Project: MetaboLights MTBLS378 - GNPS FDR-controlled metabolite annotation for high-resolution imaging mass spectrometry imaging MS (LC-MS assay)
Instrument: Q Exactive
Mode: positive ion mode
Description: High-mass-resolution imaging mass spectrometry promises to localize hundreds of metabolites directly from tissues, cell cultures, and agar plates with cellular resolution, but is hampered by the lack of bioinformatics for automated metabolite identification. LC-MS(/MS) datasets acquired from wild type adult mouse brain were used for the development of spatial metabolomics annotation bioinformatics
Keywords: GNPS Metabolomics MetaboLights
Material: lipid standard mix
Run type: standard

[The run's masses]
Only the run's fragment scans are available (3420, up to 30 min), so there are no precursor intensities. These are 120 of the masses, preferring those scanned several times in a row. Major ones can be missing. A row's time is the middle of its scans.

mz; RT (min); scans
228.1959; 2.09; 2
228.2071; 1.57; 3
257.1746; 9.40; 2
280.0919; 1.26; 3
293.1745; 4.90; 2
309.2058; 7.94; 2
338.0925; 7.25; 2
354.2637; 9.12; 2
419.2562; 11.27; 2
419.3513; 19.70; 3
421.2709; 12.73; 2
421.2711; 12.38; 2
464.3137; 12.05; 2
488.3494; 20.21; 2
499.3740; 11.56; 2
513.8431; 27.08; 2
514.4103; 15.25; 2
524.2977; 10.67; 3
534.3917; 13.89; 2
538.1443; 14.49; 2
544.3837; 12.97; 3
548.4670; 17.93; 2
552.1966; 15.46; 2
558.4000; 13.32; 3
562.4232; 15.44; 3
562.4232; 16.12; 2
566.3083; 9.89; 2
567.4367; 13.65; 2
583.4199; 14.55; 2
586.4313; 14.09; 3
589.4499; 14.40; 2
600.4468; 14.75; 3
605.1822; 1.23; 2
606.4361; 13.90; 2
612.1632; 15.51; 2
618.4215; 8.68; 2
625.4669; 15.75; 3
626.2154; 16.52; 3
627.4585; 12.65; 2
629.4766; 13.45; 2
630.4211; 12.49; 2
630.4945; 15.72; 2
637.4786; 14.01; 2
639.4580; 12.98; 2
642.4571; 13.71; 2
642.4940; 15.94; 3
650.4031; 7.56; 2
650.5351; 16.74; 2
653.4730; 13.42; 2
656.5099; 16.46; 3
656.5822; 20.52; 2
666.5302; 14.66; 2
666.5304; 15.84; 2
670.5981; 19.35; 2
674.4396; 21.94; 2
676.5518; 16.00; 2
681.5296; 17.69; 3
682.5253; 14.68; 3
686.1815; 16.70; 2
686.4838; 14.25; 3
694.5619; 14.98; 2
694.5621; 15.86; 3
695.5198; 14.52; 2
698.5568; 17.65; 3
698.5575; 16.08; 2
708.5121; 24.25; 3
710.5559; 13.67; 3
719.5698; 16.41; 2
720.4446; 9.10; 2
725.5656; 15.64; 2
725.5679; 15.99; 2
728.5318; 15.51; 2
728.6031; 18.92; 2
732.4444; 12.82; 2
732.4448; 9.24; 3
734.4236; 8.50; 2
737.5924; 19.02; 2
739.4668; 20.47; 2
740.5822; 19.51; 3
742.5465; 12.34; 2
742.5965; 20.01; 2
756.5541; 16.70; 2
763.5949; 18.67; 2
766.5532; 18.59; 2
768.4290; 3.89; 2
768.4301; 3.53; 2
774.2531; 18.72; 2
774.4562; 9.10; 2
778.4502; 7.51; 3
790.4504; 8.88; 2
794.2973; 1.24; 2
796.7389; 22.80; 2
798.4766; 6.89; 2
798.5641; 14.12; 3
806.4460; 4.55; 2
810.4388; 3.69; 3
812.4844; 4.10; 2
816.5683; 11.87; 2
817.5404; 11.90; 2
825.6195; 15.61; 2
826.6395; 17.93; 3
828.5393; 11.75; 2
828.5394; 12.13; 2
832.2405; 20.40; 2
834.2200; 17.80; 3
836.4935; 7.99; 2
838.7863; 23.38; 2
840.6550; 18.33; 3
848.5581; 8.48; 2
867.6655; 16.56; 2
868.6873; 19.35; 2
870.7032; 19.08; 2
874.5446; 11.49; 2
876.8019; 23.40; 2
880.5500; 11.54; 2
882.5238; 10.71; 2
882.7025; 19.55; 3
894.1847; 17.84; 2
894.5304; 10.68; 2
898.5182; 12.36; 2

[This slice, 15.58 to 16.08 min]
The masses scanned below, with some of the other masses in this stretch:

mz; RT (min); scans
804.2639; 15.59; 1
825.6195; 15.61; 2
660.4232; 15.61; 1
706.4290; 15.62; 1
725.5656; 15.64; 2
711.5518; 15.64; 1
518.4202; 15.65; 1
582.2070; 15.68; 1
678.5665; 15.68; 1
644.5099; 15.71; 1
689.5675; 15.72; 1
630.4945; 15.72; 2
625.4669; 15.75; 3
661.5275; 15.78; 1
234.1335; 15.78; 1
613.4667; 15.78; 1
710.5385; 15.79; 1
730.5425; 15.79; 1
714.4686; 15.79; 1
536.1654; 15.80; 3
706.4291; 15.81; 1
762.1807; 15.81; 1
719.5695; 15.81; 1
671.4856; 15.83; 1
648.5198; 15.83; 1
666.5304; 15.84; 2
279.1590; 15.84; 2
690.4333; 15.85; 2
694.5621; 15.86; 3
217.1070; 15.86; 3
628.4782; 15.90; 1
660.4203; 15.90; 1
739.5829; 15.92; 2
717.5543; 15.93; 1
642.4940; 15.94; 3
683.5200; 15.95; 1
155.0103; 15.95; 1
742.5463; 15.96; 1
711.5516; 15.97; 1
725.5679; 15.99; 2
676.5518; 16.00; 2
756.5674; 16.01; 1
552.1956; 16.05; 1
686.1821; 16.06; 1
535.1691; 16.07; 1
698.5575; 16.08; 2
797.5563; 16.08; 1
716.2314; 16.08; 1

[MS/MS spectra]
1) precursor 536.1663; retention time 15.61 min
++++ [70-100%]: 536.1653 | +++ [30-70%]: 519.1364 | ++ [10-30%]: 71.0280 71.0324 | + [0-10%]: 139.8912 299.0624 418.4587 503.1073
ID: Reads as siloxane background ion. This scan alone may not settle the call. (p = 0.92)

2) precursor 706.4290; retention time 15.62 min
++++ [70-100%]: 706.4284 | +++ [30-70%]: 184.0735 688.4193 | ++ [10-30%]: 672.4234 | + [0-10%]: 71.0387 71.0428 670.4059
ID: Tentative composition C35H65NO11P+.
Peak formulas, by exact mass: 670.4059 C35H61NO9P+ loss of 2 H2O | 688.4193 C35H63NO10P+ loss of H2O | 706.4284 C35H65NO11P+ precursor

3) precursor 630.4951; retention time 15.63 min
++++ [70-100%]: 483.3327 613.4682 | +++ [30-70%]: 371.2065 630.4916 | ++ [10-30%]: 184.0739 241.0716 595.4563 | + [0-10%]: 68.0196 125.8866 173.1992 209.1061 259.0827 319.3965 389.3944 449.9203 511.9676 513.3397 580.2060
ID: Mass differences fit NH3 to 613.4682, H2O + NH3 to 595.4563. No confident formula. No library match.

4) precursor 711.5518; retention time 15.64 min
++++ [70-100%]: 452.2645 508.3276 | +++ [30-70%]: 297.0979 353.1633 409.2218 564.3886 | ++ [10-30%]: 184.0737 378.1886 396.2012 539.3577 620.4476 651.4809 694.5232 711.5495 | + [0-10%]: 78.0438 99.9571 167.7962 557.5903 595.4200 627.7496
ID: Tentative composition C38H76N2NaO8+. This ion alone may not settle the call. Some main peaks are unassigned, so the spectrum may be mixed.

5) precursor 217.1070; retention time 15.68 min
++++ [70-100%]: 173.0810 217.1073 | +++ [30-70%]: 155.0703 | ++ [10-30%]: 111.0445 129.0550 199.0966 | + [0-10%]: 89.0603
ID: Tentative composition C10H17O5+. This scan alone may not settle the call. (p = 0.81).
Peak formulas, by exact mass: 89.0603 C4H9O2+ | 111.0445 C6H7O2+ | 129.0550 C6H9O3+ loss of C4H8O2 | 155.0703 C8H11O3+ loss of C2H6O2 | 173.0810 C8H13O4+ loss of C2H4O | 199.0966 C10H15O4+ loss of H2O | 217.1073 C10H17O5+ precursor
Structure candidates for C10H16O5 [M+H]+, most likely first: Lactone G (AA-DEG), O=C1CCCCC(=O)OCCOCCO1 (0.45) | none of these (0.55)

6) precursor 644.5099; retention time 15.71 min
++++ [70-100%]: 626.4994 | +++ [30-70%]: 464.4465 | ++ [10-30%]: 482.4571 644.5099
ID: Candidate ion formulas, none certain: C36H70NO8+ 0.72. If right, neutral C36H69NO8, [M+H]+. If C36H70NO8+: peaks explained: 626.4994 C36H68NO7+, 482.4571 C30H60NO3+, 464.4465 C30H58NO2+. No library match.

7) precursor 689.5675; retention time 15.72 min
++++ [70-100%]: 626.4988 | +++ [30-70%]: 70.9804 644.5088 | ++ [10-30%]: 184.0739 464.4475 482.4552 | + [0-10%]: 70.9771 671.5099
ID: Tentatively the lipid HexCer 32:1;O2 (C38H73NO8, [M+NH4]+). This scan alone may not settle the call. (p = 0.63).
Peak formulas, by exact mass: 464.4475 C30H58NO2+ | 482.4552 C30H60NO3+ | 626.4988 C36H68NO7+ | 644.5088 C36H70NO8+ loss of C2H7N

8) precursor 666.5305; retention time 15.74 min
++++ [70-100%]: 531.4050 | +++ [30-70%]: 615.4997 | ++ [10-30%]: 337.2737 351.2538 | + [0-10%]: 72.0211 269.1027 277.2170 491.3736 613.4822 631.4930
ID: Tentative composition C39H72NO7+. This scan alone may not settle the call.

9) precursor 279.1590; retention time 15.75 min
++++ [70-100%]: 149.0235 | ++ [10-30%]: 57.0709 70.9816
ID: Tentative composition C16H23O4+. This scan alone may not settle the call. (p = 0.80).
Peak formulas, by exact mass: 57.0709 C4H9+ | 149.0235 C8H5O3+
Structure candidates for C16H22O4 [M+H]+, most likely first: Dibutyl phthalate, CCCCOC(=O)c1ccccc1C(=O)OCCCC (0.28) | Diisobutyl phthalate, CC(C)COC(=O)c1ccccc1C(=O)OCC(C)C (0.14) | MEHP, CCCCC(CC)COC(=O)c1ccccc1C(=O)O (0.04) | none of these (0.54)

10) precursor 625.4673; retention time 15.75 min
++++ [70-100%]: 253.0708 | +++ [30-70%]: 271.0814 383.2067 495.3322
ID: Tentative composition C36H65O8+. This ion alone may not settle the call. (p = 0.53).
Peak formulas, by exact mass: 253.0708 C12H13O6+ | 271.0814 C12H15O7+ | 383.2067 C20H31O7+ | 495.3322 C28H47O7+

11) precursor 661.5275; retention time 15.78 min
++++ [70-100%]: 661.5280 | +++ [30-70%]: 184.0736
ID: Fragments are those of a sphingomyelin. Mass fits SM 31:1;O2, C36H73N2O6P, as [M+H]+.

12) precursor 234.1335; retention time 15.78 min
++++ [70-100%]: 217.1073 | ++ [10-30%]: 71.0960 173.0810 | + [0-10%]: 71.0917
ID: Lactone G (AA-DEG), O=C1CCCCC(=O)OCCOCCO1 or a close isomer (C10H16O5, [M+NH4]+). (p = 0.93).
Peak formulas, by exact mass: 173.0810 C8H13O4+ loss of C2H7NO | 217.1073 C10H17O5+ loss of NH3
Structure candidates for C10H16O5 [M+NH4]+, most likely first: Lactone G (AA-DEG), O=C1CCCCC(=O)OCCOCCO1 (0.45) | none of these (0.55)

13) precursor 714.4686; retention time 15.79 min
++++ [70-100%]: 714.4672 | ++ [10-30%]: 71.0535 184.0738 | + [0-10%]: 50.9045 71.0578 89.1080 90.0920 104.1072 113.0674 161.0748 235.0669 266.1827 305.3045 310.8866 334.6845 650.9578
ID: By mass alone: 104.1072 C5H14NO+, 90.0920 C4H12NO+, 89.1080 C4H13N2+. No confident formula. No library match.

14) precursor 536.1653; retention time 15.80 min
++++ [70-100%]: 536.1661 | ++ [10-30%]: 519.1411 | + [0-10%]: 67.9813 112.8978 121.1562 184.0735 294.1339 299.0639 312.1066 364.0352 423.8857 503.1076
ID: Reads as siloxane background ion. This scan alone may not settle the call. (p = 0.85)

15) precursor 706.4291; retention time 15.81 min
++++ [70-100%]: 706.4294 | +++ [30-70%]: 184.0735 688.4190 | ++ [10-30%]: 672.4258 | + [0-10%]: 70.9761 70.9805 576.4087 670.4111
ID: Tentative composition C35H65NO11P+.
Peak formulas, by exact mass: 670.4111 C35H61NO9P+ loss of 2 H2O | 688.4190 C35H63NO10P+ loss of H2O | 706.4294 C35H65NO11P+ precursor

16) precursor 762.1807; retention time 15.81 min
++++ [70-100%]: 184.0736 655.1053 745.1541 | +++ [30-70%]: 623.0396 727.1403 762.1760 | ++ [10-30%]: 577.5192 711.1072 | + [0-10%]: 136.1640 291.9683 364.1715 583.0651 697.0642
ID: Reads as siloxane background ion. This scan alone may not settle the call. (p = 0.85)

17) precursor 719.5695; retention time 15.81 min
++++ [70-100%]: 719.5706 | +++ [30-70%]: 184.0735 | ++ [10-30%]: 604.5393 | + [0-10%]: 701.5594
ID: Likely formula C39H79N2O7P ([M+H]+, ion C39H80N2O7P+). (p = 0.93).
Peak formulas, by exact mass: 701.5594 C39H78N2O6P+ loss of H2O | 719.5706 C39H80N2O7P+ precursor

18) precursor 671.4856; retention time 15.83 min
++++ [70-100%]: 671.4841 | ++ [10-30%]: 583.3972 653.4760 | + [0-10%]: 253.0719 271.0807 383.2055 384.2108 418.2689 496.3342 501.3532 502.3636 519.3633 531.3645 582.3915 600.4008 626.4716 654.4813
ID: Tentative composition C39H68NaO7+.
Peak formulas, by exact mass: 253.0719 C12H13O6+ | 271.0807 C12H15O7+ | 531.3645 C30H52NaO6+ | 583.3972 C34H56NaO6+ loss of C5H12O | 653.4760 C39H66NaO6+ loss of H2O | 671.4841 C39H68NaO7+ precursor

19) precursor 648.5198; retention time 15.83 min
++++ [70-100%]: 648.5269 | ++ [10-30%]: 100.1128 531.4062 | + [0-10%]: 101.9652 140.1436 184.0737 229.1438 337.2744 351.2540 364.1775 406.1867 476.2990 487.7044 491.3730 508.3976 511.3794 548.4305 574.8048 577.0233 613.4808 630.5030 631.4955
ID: Mass differences fit H2O + NH3 to 613.4808. Candidate ion formulas, none certain: C39H70NO6+ 0.53. If C39H70NO6+: peaks explained: 631.4955 C39H67O6+, 613.4808 C39H65O5+, 548.4305 C33H58NO5+, 531.4062 C33H55O5+, 491.3730 C30H51O5+, 351.2540 C21H35O4+, 337.2744 C21H37O3+, 229.1438 C12H21O4+. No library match.

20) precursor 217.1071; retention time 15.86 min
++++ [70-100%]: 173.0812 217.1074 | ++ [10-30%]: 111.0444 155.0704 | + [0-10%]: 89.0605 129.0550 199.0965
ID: Tentative composition C10H17O5+. This scan alone may not settle the call. (p = 0.73).
Peak formulas, by exact mass: 89.0605 C4H9O2+ | 111.0444 C6H7O2+ | 129.0550 C6H9O3+ loss of C4H8O2 | 155.0704 C8H11O3+ loss of C2H6O2 | 173.0812 C8H13O4+ loss of C2H4O | 199.0965 C10H15O4+ loss of H2O | 217.1074 C10H17O5+ precursor
Structure candidates for C10H16O5 [M+H]+, most likely first: Lactone G (AA-DEG), O=C1CCCCC(=O)OCCOCCO1 (0.39) | none of these (0.61)

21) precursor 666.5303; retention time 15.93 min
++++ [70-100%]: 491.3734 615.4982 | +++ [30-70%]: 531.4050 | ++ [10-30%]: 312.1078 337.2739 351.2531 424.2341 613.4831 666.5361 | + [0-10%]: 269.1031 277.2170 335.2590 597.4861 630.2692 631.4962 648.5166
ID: Tentative composition C39H72NO7+.
Peak formulas, by exact mass: 269.1031 C13H17O6+ | 277.2170 C18H29O2+ | 335.2590 C21H35O3+ | 337.2739 C21H37O3+ | 351.2531 C21H35O4+ | 491.3734 C30H51O5+ | 613.4831 C39H65O5+ loss of 2 H2O + NH3 | 631.4962 C39H67O6+ loss of H2O + NH3 | 666.5361 C39H72NO7+ precursor

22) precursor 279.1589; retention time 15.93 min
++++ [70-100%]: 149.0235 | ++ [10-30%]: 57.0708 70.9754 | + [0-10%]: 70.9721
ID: Likely formula C16H22O4 ([M+H]+, ion C16H23O4+). This scan alone may not settle the call. (p = 0.70).
Peak formulas, by exact mass: 57.0708 C4H9+ | 149.0235 C8H5O3+

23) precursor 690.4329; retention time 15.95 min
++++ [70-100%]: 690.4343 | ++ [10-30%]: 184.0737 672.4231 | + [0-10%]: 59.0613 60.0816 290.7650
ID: Candidate ion formulas, none certain: C35H61N3NaO9+ 0.73. If right, neutral C35H61N3O9, [M+Na]+. If C35H61N3NaO9+: peaks explained: 672.4231 C35H59N3NaO8+, 60.0816 C3H10N+, 59.0613 C2H7N2+. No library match.

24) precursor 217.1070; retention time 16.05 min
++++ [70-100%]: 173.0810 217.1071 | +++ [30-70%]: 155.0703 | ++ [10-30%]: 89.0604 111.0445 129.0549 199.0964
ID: Likely formula C10H16O5 ([M+H]+, ion C10H17O5+). This scan alone may not settle the call. (p = 0.71).
Peak formulas, by exact mass: 89.0604 C4H9O2+ | 111.0445 C6H7O2+ | 129.0549 C6H9O3+ loss of C4H8O2 | 155.0703 C8H11O3+ loss of C2H6O2 | 173.0810 C8H13O4+ loss of C2H4O | 199.0964 C10H15O4+ loss of H2O | 217.1071 C10H17O5+ precursor
Structure candidates for C10H16O5 [M+H]+, most likely first: Lactone G (AA-DEG), O=C1CCCCC(=O)OCCOCCO1 (0.45) | none of these (0.55)

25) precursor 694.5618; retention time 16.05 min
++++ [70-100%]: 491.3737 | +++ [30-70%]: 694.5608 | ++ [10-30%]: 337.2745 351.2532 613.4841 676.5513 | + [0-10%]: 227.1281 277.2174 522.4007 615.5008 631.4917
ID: Candidate ion formulas, none certain: C41H76NO7+ 0.78. If right, neutral C41H75NO7, [M+H]+. If C41H76NO7+: assigned product ions: 676.5513 C41H74NO6+, 631.4917 C39H67O6+, 615.5008 C39H67O5+, 613.4841 C39H65O5+, 491.3737 C30H51O5+, 351.2532 C21H35O4+, 337.2745 C21H37O3+, 277.2174 C18H29O2+, 227.1281 C12H19O4+. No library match.

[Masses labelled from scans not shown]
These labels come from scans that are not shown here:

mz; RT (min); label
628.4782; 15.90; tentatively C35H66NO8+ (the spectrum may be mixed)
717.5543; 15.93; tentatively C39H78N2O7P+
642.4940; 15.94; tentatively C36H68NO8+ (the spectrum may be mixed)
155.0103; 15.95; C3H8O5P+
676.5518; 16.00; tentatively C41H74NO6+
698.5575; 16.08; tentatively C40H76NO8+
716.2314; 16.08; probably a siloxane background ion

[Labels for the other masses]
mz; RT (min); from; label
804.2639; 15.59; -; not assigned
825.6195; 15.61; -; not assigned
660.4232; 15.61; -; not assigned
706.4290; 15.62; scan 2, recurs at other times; tentatively C35H65NO11P+ (perhaps background, or a peak's tail)
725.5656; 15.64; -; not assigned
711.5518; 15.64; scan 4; tentatively C38H76N2NaO8+ (the spectrum may be mixed)
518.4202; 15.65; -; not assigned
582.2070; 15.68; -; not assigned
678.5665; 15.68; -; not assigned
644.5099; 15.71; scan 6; not assigned
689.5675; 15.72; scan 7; tentatively HexCer 32:1;O2, C38H73NO8 [M+NH4]+
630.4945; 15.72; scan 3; not assigned
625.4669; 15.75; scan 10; tentatively C36H65O8+
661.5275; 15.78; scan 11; SM 31:1;O2, C36H73N2O6P [M+H]+
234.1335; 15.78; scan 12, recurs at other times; Lactone G (AA-DEG) or an isomer, C10H16O5 [M+NH4]+, usually a lab contaminant (perhaps background, or a peak's tail)
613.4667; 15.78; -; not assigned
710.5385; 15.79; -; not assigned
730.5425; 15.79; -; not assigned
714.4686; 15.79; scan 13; not assigned
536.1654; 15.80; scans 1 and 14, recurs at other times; probably a siloxane background ion (perhaps background, or a peak's tail)
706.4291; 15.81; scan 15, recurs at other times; tentatively C35H65NO11P+ (perhaps background, or a peak's tail)
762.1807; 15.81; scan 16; probably a siloxane background ion
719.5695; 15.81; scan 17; probably C39H79N2O7P [M+H]+
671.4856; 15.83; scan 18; tentatively C39H68NaO7+
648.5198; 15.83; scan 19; not assigned
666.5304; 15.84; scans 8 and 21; tentatively C39H72NO7+
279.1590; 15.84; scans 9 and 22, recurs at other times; probably C16H22O4 [M+H]+ (perhaps background, or a peak's tail)
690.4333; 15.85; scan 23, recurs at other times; not assigned (perhaps background, or a peak's tail)
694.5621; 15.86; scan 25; not assigned
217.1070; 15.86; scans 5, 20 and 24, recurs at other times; probably C10H16O5 [M+H]+ (perhaps background, or a peak's tail)
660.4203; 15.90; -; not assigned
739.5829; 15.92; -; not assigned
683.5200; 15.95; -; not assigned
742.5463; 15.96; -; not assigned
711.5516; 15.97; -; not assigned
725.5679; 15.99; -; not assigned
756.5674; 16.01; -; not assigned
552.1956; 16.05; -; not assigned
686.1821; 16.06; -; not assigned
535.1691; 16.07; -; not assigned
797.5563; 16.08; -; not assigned